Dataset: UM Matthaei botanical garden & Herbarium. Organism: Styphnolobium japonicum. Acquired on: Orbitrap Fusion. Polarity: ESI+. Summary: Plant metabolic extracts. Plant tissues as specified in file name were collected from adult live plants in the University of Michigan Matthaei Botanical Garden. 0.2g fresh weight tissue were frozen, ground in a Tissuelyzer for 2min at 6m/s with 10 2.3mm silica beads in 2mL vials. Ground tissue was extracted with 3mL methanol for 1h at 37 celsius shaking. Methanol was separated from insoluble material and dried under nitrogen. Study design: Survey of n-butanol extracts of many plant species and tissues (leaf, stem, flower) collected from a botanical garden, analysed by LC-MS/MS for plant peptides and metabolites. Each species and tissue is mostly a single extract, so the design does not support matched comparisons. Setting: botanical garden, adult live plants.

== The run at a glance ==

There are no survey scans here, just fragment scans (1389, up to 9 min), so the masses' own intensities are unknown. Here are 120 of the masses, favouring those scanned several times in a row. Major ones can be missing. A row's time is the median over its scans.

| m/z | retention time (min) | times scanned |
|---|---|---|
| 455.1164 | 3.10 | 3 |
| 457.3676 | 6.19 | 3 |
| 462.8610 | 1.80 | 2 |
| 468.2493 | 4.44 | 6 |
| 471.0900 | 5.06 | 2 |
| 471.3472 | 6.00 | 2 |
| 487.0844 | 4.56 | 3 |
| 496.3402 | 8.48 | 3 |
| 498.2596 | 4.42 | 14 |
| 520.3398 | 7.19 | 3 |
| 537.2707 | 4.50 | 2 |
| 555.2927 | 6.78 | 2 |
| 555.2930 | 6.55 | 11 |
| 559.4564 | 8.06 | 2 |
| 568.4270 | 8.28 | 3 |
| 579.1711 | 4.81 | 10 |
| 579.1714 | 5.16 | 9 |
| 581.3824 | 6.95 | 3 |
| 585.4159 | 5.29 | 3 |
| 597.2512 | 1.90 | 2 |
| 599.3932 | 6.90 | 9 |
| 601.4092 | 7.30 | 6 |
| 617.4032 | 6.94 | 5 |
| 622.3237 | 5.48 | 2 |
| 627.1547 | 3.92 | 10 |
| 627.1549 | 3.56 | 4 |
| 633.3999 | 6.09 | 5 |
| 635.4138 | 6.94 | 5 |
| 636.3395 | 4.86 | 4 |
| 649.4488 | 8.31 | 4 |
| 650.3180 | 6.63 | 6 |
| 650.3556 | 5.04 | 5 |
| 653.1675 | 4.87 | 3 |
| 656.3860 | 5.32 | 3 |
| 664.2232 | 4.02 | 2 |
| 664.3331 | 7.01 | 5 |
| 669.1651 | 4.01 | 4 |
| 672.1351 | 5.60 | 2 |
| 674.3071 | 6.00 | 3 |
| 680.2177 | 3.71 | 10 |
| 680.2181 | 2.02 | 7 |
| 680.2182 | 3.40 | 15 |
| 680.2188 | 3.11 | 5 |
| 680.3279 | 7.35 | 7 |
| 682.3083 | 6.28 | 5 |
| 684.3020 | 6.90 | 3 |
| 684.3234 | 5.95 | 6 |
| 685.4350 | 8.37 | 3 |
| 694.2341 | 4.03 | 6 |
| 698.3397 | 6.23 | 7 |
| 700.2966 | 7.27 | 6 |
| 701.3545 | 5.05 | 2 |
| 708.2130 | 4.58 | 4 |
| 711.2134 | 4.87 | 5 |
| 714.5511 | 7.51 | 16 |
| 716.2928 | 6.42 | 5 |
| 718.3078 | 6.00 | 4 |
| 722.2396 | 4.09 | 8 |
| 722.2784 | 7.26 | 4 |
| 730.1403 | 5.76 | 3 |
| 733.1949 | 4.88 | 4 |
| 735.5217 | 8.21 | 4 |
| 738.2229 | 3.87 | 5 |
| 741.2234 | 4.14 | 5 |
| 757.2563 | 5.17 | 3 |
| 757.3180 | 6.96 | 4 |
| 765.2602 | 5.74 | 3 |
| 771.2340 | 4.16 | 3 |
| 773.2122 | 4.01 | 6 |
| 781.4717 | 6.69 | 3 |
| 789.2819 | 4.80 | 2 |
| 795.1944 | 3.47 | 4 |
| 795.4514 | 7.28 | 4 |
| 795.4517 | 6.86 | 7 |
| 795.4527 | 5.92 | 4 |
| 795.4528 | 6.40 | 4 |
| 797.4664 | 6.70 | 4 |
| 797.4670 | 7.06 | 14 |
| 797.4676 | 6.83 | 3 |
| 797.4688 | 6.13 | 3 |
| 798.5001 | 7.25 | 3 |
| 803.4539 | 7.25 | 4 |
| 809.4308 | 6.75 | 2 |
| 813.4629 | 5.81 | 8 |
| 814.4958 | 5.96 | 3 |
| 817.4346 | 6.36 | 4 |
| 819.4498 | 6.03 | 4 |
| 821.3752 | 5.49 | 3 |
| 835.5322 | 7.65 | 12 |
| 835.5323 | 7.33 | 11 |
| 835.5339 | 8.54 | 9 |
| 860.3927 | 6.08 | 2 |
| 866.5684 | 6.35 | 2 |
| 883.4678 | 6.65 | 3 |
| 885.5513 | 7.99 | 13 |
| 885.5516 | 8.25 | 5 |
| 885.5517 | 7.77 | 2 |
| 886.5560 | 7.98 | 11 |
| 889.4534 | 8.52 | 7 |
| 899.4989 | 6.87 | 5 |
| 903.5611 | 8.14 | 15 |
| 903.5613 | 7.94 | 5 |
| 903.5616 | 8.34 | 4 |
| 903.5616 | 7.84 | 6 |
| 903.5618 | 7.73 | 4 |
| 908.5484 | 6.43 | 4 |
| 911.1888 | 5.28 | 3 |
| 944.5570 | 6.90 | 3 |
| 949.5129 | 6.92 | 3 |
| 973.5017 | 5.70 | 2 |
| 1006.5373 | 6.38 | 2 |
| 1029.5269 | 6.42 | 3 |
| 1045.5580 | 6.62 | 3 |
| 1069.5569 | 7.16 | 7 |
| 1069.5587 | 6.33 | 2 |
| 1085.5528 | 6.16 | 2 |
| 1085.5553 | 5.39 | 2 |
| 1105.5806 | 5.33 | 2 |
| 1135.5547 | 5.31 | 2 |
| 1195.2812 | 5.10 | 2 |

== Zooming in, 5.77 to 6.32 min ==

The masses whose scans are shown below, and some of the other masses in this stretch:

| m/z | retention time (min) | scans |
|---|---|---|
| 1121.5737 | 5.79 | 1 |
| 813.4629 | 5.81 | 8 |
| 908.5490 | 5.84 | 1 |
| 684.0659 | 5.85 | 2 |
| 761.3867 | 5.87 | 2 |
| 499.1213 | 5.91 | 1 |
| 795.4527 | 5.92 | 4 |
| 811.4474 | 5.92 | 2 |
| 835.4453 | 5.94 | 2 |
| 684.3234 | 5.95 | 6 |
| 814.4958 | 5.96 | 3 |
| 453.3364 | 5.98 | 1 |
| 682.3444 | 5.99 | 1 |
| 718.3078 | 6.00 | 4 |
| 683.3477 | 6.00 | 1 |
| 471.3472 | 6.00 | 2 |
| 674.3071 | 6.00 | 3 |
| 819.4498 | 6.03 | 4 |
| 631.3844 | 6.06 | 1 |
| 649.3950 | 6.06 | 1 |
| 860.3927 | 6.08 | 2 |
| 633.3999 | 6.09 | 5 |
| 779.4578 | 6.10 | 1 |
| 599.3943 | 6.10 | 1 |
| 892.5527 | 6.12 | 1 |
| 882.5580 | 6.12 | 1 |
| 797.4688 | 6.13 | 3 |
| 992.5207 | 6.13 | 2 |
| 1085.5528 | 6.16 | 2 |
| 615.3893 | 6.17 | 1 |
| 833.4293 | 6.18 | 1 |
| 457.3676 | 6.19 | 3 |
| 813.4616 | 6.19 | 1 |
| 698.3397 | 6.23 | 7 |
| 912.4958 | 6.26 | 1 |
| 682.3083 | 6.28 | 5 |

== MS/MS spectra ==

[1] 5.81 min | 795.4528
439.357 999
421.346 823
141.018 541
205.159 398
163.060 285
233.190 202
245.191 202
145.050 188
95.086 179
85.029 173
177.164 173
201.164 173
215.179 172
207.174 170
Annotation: C42H67O14+; most likely C42H66O14 as [M+H]+. No structure assigned.
Candidates for C42H66O14 [M+H]+, with the chance of each: CC1(C)CC(=O)C2(C)CCC3(C)C(=CCC4C5(C)CCC(OC6OC(C(=O)O)C(O)C(O)C6OC6OC(CO)C(O)C(O)C6O)C(C)(CO)C5CCC43C)C2C1 (0.11); something else (0.89)
Annotated peaks: 85.029: C4H5O2+; 95.086: C7H11+; 141.018: C6H5O4+; 145.050: C6H9O4+; 163.060: C6H11O5+; 177.164: C13H21+; 201.164: C15H21+; 205.159: C14H21O+; 207.174: C14H23O+; 215.179: C16H23+; 233.190: C16H25O+; 245.191: C17H25O+; 421.346: C30H45O+; 439.357: C30H47O2+

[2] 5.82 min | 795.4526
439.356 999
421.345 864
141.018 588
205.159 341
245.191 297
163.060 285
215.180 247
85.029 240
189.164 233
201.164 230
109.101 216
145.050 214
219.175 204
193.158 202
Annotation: C42H67O14+; most likely C42H66O14 as [M+H]+. No structure assigned.
Candidates for C42H66O14 [M+H]+, with the chance of each: CC1(C)CC(=O)C2(C)CCC3(C)C(=CCC4C5(C)CCC(OC6OC(C(=O)O)C(O)C(O)C6OC6OC(CO)C(O)C(O)C6O)C(C)(CO)C5CCC43C)C2C1 (0.11); something else (0.89)
Annotated peaks: 85.029: C4H5O2+; 109.101: C8H13+; 141.018: C6H5O4+; 145.050: C6H9O4+; 163.060: C6H11O5+; 189.164: C14H21+; 193.158: C13H21O+; 201.164: C15H21+; 205.159: C14H21O+; 215.180: C16H23+; 219.175: C15H23O+; 245.191: C17H25O+; 439.356: C30H47O2+

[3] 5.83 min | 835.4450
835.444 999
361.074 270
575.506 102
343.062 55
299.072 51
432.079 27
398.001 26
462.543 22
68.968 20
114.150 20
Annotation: C42H68NaO15+; most likely C42H68O15 as [M+Na]+. No structure assigned.
Annotated peaks: 299.072: C20H11O3+; 343.062: C21H11O5+; 361.074: C12H18NaO11+; 835.444: C42H68NaO15+ (precursor)

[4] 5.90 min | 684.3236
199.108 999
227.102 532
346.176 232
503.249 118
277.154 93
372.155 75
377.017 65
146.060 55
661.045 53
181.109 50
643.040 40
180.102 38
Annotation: Best ion formula, uncertain: C34H46N5O10+.
Annotated peaks: 146.060: C9H8NO+; 181.109: C8H13N4O+; 199.108: C9H15N2O3+; 227.102: C10H15N2O4+; 346.176: C18H24N3O4+; 372.155: C19H22N3O5+

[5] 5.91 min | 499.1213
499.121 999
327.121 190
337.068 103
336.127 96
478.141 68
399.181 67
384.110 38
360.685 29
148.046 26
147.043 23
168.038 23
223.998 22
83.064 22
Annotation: The ion is C23H24NaO11+. This scan alone may not settle the call.

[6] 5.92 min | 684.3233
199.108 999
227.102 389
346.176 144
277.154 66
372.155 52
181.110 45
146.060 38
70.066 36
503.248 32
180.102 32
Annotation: Best ion formula, uncertain: C34H46N5O10+.
Annotated peaks: 181.110: C8H13N4O+; 199.108: C9H15N2O3+; 227.102: C10H15N2O4+; 277.154: C15H21N2O3+; 346.176: C18H24N3O4+; 372.155: C19H22N3O5+

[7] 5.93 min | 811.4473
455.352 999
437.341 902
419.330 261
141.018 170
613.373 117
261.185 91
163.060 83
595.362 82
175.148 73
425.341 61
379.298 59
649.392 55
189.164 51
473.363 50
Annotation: C42H67O15+; most likely C42H66O15 as [M+H]+. No structure assigned.
Candidates for C42H66O15 [M+H]+, with the chance of each: Azukisaponin III, CC1(C(=O)O)CCC2(C)CCC3(C)C(=CCC4C5(C)CCC(OC6OC(C(=O)O)C(O)C(O)C6OC6OC(CO)C(O)C(O)C6O)C(C)(CO)C5CCC43C)C2C1 (0.12); something else (0.88)
Annotated peaks: 141.018: C6H5O4+; 163.060: C6H11O5+; 175.148: C13H19+; 189.164: C14H21+; 261.185: C17H25O2+; 425.341: C29H45O2+; 437.341: C30H45O2+; 455.352: C30H47O3+; 473.363: C30H49O4+; 613.373: C36H53O8+

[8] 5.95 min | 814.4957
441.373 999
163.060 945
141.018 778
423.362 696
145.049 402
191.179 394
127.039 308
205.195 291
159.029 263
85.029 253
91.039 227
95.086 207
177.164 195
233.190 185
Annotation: C42H72NO14+; most likely C42H68O14 as [M+NH4]+. No structure assigned.
Annotated peaks: 85.029: C4H5O2+; 91.039: C3H7O3+; 95.086: C7H11+; 127.039: C6H7O3+; 141.018: C6H5O4+; 145.049: C6H9O4+; 159.029: C6H7O5+; 163.060: C6H11O5+; 177.164: C13H21+; 191.179: C14H23+; 205.195: C15H25+; 233.190: C16H25O+; 423.362: C30H47O+; 441.373: C30H49O2+

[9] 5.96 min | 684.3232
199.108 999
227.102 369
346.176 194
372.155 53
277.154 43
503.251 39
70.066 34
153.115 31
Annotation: Best ion formula, uncertain: C34H46N5O10+.
Annotated peaks: 199.108: C9H15N2O3+; 227.102: C10H15N2O4+; 346.176: C18H24N3O4+; 372.155: C19H22N3O5+

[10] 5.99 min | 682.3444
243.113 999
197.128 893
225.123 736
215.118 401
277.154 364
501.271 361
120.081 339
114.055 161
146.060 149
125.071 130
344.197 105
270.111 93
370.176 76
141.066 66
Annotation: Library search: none. Formula: undetermined. By mass alone: 141.066 C6H9N2O2+, 125.071 C6H9N2O+, 120.081 C8H10N+, 114.055 C5H8NO2+. Possible markers: 120.081 (phenylalanine immonium).

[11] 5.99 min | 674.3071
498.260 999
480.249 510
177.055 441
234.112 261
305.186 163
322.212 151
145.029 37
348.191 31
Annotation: Tentatively N(1),N(5),N(10)-triferuloyl spermidine, COc1cc(C=CC(=O)NCCCCN(CCCNC(=O)C=Cc2ccc(O)c(OC)c2)C(=O)C=Cc2ccc(O)c(OC)c2)ccc1O (C37H43N3O9, [M+H]+).
Candidates for C37H43N3O9 [M+H]+, with the chance of each: N(1),N(5),N(10)-triferuloyl spermidine, COc1cc(C=CC(=O)NCCCCN(CCCNC(=O)C=Cc2ccc(O)c(OC)c2)C(=O)C=Cc2ccc(O)c(OC)c2)ccc1O (0.54); COc1cc(C=CC(=O)C(CCCNCCCN)N(C(=O)C=Cc2ccc(O)c(OC)c2)C(=O)C=Cc2ccc(O)c(OC)c2)ccc1O (0.04); something else (0.42)
Annotated peaks: 177.055: C10H9O3+; 234.112: C13H16NO3+; 305.186: C17H25N2O3+; 322.212: C17H28N3O3+; 480.249: C27H34N3O5+; 498.260: C27H36N3O6+

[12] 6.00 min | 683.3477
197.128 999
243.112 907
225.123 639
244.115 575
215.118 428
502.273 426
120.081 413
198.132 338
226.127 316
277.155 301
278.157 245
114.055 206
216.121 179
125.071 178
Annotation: Best formula C37H43FN8O4 as [M+H]+; not identified further.
Annotated peaks: 114.055: C5H8NO2+; 120.081: C8H10N+; 125.071: C6H9N2O+; 197.128: C10H17N2O2+; 244.115: C7H14N7O3+; 277.155: C15H21N2O3+; 278.157: C16H21FNO2+

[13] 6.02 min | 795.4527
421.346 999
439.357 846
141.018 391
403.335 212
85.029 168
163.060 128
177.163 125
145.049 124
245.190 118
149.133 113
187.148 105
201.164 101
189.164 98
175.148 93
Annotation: C42H67O14+; most likely C42H66O14 as [M+H]+. No structure assigned.
Candidates for C42H66O14 [M+H]+, with the chance of each: CC1(C)CC(=O)C2(C)CCC3(C)C(=CCC4C5(C)CCC(OC6OC(C(=O)O)C(O)C(O)C6OC6OC(CO)C(O)C(O)C6O)C(C)(CO)C5CCC43C)C2C1 (0.11); something else (0.89)
Annotated peaks: 85.029: C4H5O2+; 141.018: C6H5O4+; 145.049: C6H9O4+; 149.133: C11H17+; 163.060: C6H11O5+; 175.148: C13H19+; 177.163: C13H21+; 187.148: C14H19+; 189.164: C14H21+; 201.164: C15H21+; 245.190: C17H25O+; 403.335: C30H43+; 421.346: C30H45O+; 439.357: C30H47O2+

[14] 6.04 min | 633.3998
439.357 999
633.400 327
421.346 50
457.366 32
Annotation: C36H57O9+; most likely C36H56O9 as [M+H]+. No structure assigned.
Candidates for C36H56O9 [M+H]+, with the chance of each: CC1(CO)CCC2(C)CCC3(C)C(=CC(=O)C4C5(C)CCC(OC6OC(C(=O)O)C(O)C(O)C6O)C(C)(C)C5CCC43C)C2C1 (in silico) (0.15); Cloversaponin I, CC1(C)CC(=O)C2(C)CCC3(C)C(=CCC4C5(C)CCC(OC6OC(C(=O)O)C(O)C(O)C6O)C(C)(CO)C5CCC43C)C2C1 (0.04); something else (0.81)
Annotated peaks: 421.346: C30H45O+; 439.357: C30H47O2+; 633.400: C36H57O9+ (precursor)

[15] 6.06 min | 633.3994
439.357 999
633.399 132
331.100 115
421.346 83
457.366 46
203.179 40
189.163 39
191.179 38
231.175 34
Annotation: C36H57O9+; most likely C36H56O9 as [M+H]+. No structure assigned.
Candidates for C36H56O9 [M+H]+, with the chance of each: CC1(CO)CCC2(C)CCC3(C)C(=CC(=O)C4C5(C)CCC(OC6OC(C(=O)O)C(O)C(O)C6O)C(C)(C)C5CCC43C)C2C1 (in silico) (0.15); Cloversaponin I, CC1(C)CC(=O)C2(C)CCC3(C)C(=CCC4C5(C)CCC(OC6OC(C(=O)O)C(O)C(O)C6O)C(C)(CO)C5CCC43C)C2C1 (0.04); something else (0.81)
Annotated peaks: 203.179: C15H23+; 421.346: C30H45O+; 439.357: C30H47O2+; 633.399: C36H57O9+ (precursor)

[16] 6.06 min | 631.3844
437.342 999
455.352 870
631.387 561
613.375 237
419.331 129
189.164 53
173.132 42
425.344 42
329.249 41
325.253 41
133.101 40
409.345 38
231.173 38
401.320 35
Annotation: The ion is C36H55O9+.
Annotated peaks: 173.132: C13H17+; 189.164: C14H21+; 325.253: C23H33O+; 329.249: C22H33O2+; 419.331: C30H43O+; 425.344: C29H45O2+; 437.342: C30H45O2+; 455.352: C30H47O3+; 613.375: C36H53O8+ (loss of H2O); 631.387: C36H55O9+ (precursor)

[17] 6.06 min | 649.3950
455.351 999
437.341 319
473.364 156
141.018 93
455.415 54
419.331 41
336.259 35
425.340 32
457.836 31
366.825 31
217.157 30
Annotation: Tentatively CC1(C)CCC2(C(=O)O)CCC3(C)C(=CCC4C5(C)CCC(OC6OC(C(=O)O)C(O)C(O)C6O)C(C)(CO)C5CCC43C)C2C1 or a related isomer (C36H56O10, [M+H]+). This scan alone may not settle the call.
Annotated peaks: 141.018: C6H5O4+; 419.331: C30H43O+; 437.341: C30H45O2+; 455.351: C30H47O3+; 473.364: C30H49O4+

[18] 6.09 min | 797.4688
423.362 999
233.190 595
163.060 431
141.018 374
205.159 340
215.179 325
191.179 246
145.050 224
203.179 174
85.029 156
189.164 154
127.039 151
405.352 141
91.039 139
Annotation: Tentatively Soyasaponin III, CC1(C)CC(O)C2(C)CCC3(C)C(=CCC4C5(C)CCC(OC6OC(C(=O)O)C(O)C(O)C6OC6OC(CO)C(O)C(O)C6O)C(C)(CO)C5CCC43C)C2C1 or a related isomer (C42H68O14, [M+H]+).
Annotated peaks: 85.029: C4H5O2+; 91.039: C3H7O3+; 127.039: C6H7O3+; 141.018: C6H5O4+; 145.050: C6H9O4+; 163.060: C6H11O5+; 189.164: C14H21+; 191.179: C14H23+; 203.179: C15H23+; 205.159: C14H21O+; 215.179: C16H23+; 233.190: C16H25O+; 405.352: C30H45+; 423.362: C30H47O+

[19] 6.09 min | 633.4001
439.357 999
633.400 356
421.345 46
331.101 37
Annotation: C36H57O9+; most likely C36H56O9 as [M+H]+. No structure assigned.
Candidates for C36H56O9 [M+H]+, with the chance of each: CC1(CO)CCC2(C)CCC3(C)C(=CC(=O)C4C5(C)CCC(OC6OC(C(=O)O)C(O)C(O)C6O)C(C)(C)C5CCC43C)C2C1 (in silico) (0.15); Cloversaponin I, CC1(C)CC(=O)C2(C)CCC3(C)C(=CCC4C5(C)CCC(OC6OC(C(=O)O)C(O)C(O)C6O)C(C)(CO)C5CCC43C)C2C1 (0.04); something else (0.81)
Annotated peaks: 439.357: C30H47O2+; 633.400: C36H57O9+ (precursor)

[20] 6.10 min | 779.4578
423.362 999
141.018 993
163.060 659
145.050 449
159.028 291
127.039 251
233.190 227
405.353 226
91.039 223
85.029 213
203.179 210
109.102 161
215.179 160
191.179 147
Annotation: Comes out with scan 18, and together they fit one molecule, C42H68O14, as [M+H]+ there and [M+H-H2O]+ here. The ion is then C42H67O13+.
Annotated peaks: 85.029: C4H5O2+; 91.039: C3H7O3+; 109.102: C8H13+; 127.039: C6H7O3+; 141.018: C6H5O4+; 145.050: C6H9O4+; 159.028: C6H7O5+; 163.060: C6H11O5+; 191.179: C14H23+; 203.179: C15H23+; 215.179: C16H23+; 233.190: C16H25O+; 423.362: C30H47O+

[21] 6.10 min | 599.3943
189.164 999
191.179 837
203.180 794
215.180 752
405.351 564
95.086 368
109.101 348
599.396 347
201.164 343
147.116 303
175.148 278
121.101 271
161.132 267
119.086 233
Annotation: The ion is C36H55O7+.
Annotated peaks: 95.086: C7H11+; 109.101: C8H13+; 119.086: C9H11+; 121.101: C9H13+; 147.116: C11H15+; 161.132: C12H17+; 175.148: C13H19+; 189.164: C14H21+; 191.179: C14H23+; 201.164: C15H21+; 203.180: C15H23+; 215.180: C16H23+; 405.351: C30H45+; 599.396: C36H55O7+ (precursor)

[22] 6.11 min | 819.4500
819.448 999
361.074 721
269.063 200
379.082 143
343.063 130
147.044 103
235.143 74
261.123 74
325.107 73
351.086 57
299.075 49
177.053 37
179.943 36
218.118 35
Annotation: Elutes with scan 8, and together they fit one molecule, C42H68O14, as [M+NH4]+ there and [M+Na]+ here. So this ion is probably C42H68NaO14+.
Candidates for C42H68O14 [M+Na]+, with the chance of each: Soyasaponin III, CC1(C)CC(O)C2(C)CCC3(C)C(=CCC4C5(C)CCC(OC6OC(C(=O)O)C(O)C(O)C6OC6OC(CO)C(O)C(O)C6O)C(C)(CO)C5CCC43C)C2C1 (0.46); CC1(C)CC2C3=CCC4C5(C)CCC(OC6OC(C(=O)O)C(O)C(O)C6OC6OC(CO)C(O)C(O)C6O)C(C)(CO)C5CCC4(C)C3(C)CCC2(C)CC1O (0.07); CC1(C)CCC2(C(=O)O)CCC3(C)C(CCC4C5(C)CCCC(C)(OC6OC(C(=O)O)C(O)C(O)C6OC6OC(CO)C(O)C(O)C6O)C5CCC43C)C2(C)C1 (0.03); something else (0.44)
Annotated peaks: 147.044: C9H7O2+; 177.053: C8H10NaO3+; 269.063: C10H14NaO7+; 299.075: C11H16NaO8+; 343.063: C12H16NaO10+; 361.074: C12H18NaO11+; 379.082: C21H15O7+; 819.448: C42H68NaO14+ (precursor)

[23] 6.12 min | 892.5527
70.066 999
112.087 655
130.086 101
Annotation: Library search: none. Formula: undetermined. By mass alone: 130.086 C6H12NO2+, 112.087 C5H10N3+, 70.066 C4H8N+. Possible markers: 70.066 (proline immonium).

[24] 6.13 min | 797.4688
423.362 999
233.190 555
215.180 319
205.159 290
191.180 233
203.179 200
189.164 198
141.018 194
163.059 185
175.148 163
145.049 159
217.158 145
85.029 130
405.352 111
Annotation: Tentatively Soyasaponin III, CC1(C)CC(O)C2(C)CCC3(C)C(=CCC4C5(C)CCC(OC6OC(C(=O)O)C(O)C(O)C6OC6OC(CO)C(O)C(O)C6O)C(C)(CO)C5CCC43C)C2C1 or a related isomer (C42H68O14, [M+H]+).
Annotated peaks: 85.029: C4H5O2+; 141.018: C6H5O4+; 145.049: C6H9O4+; 175.148: C13H19+; 189.164: C14H21+; 191.180: C14H23+; 203.179: C15H23+; 205.159: C14H21O+; 215.180: C16H23+; 233.190: C16H25O+; 405.352: C30H45+; 423.362: C30H47O+

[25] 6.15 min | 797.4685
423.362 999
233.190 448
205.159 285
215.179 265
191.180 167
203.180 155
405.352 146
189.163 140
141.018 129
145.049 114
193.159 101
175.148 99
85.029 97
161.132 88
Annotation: Tentatively Soyasaponin III, CC1(C)CC(O)C2(C)CCC3(C)C(=CCC4C5(C)CCC(OC6OC(C(=O)O)C(O)C(O)C6OC6OC(CO)C(O)C(O)C6O)C(C)(CO)C5CCC43C)C2C1 or a related isomer (C42H68O14, [M+H]+).
Annotated peaks: 85.029: C4H5O2+; 141.018: C6H5O4+; 145.049: C6H9O4+; 161.132: C12H17+; 175.148: C13H19+; 189.163: C14H21+; 191.180: C14H23+; 193.159: C13H21O+; 203.180: C15H23+; 205.159: C14H21O+; 215.179: C16H23+; 233.190: C16H25O+; 405.352: C30H45+; 423.362: C30H47O+

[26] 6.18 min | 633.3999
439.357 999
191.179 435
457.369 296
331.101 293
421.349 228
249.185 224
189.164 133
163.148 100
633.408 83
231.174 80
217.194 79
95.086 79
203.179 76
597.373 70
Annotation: C36H57O9+; most likely C36H56O9 as [M+H]+. No structure assigned.
Annotated peaks: 95.086: C7H11+; 163.148: C12H19+; 189.164: C14H21+; 191.179: C14H23+; 231.174: C16H23O+; 249.185: C16H25O2+; 421.349: C30H45O+; 439.357: C30H47O2+; 457.369: C30H49O3+; 633.408: C36H57O9+ (precursor)

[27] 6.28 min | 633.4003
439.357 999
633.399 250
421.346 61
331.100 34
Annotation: C36H57O9+; most likely C36H56O9 as [M+H]+. No structure assigned.
Candidates for C36H56O9 [M+H]+, with the chance of each: CC1(CO)CCC2(C)CCC3(C)C(=CC(=O)C4C5(C)CCC(OC6OC(C(=O)O)C(O)C(O)C6O)C(C)(C)C5CCC43C)C2C1 (in silico) (0.15); Cloversaponin I, CC1(C)CC(=O)C2(C)CCC3(C)C(=CCC4C5(C)CCC(OC6OC(C(=O)O)C(O)C(O)C6O)C(C)(CO)C5CCC43C)C2C1 (0.04); something else (0.81)
Annotated peaks: 421.346: C30H45O+; 439.357: C30H47O2+; 633.399: C36H57O9+ (precursor)

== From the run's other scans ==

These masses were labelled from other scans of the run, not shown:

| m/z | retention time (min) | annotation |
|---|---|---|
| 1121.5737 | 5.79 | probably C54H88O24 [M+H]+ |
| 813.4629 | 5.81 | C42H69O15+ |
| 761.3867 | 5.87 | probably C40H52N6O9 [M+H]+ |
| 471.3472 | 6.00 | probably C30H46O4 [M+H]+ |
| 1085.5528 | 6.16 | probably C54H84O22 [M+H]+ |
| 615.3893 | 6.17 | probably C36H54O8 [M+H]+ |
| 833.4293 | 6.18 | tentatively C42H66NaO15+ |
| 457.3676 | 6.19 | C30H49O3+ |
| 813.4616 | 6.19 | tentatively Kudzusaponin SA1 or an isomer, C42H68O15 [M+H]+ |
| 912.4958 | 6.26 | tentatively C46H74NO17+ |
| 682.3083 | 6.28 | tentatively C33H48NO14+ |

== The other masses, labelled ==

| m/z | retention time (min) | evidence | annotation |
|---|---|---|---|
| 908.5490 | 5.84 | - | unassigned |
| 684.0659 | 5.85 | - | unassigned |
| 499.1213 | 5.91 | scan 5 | probably C23H24NaO11+ |
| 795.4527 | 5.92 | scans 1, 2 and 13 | probably C42H66O14 [M+H]+ |
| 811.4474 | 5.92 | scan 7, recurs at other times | probably C42H66O15 [M+H]+ (perhaps background, or a peak's tail) |
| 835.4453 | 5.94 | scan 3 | probably C42H68O15 [M+Na]+ |
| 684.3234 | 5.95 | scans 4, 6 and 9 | tentatively C34H46N5O10+ |
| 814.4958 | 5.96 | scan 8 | probably C42H68O14 [M+NH4]+ |
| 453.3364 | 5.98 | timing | probably [M+H-H2O]+ of the molecule that gives 471.3472 (C30H46O4) |
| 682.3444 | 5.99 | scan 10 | unassigned |
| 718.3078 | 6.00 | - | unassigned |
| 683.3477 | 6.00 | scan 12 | probably C37H43FN8O4 [M+H]+ |
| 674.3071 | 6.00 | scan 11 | tentatively N(1),N(5),N(10)-triferuloyl spermidine, C37H43N3O9 [M+H]+ |
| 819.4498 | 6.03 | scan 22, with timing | probably [M+Na]+ of the molecule that gives 814.4958 (C42H68O14) |
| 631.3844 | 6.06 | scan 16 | C36H55O9+ |
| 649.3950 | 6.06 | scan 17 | tentatively CC1(C)CCC2(C(=O)O)CCC3(C)C(=CCC4C5(C)CCC(OC6OC(C(=O)O)C(O)C(O)C6O)C(C)(CO)C5CCC43C)C2C1 or an isomer, C36H56O10 [M+H]+ |
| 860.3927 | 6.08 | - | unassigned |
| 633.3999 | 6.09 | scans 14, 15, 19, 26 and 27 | probably C36H56O9 [M+H]+ |
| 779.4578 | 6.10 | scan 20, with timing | probably [M+H-H2O]+ of the molecule that gives 797.4688 (tentatively Soyasaponin III or an isomer) |
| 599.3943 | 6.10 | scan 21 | C36H55O7+ |
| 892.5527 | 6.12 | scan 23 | unassigned |
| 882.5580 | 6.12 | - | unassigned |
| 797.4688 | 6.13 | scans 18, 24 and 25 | tentatively Soyasaponin III or an isomer, C42H68O14 [M+H]+ |
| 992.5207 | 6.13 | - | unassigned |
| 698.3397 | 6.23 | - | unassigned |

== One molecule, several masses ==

- At 5.96 min, 2 masses probably come from one molecule, C42H68O14: 814.4958 [M+NH4]+ and 819.4498 [M+Na]+.
- At 6.00 min, 2 masses probably come from one molecule, C30H46O4: 471.3472 [M+H]+ and 453.3364 [M+H-H2O]+.
- At 6.13 min, 2 masses probably come from one molecule, tentatively Soyasaponin III or an isomer (C42H68O14): 797.4688 [M+H]+ and 779.4578 [M+H-H2O]+.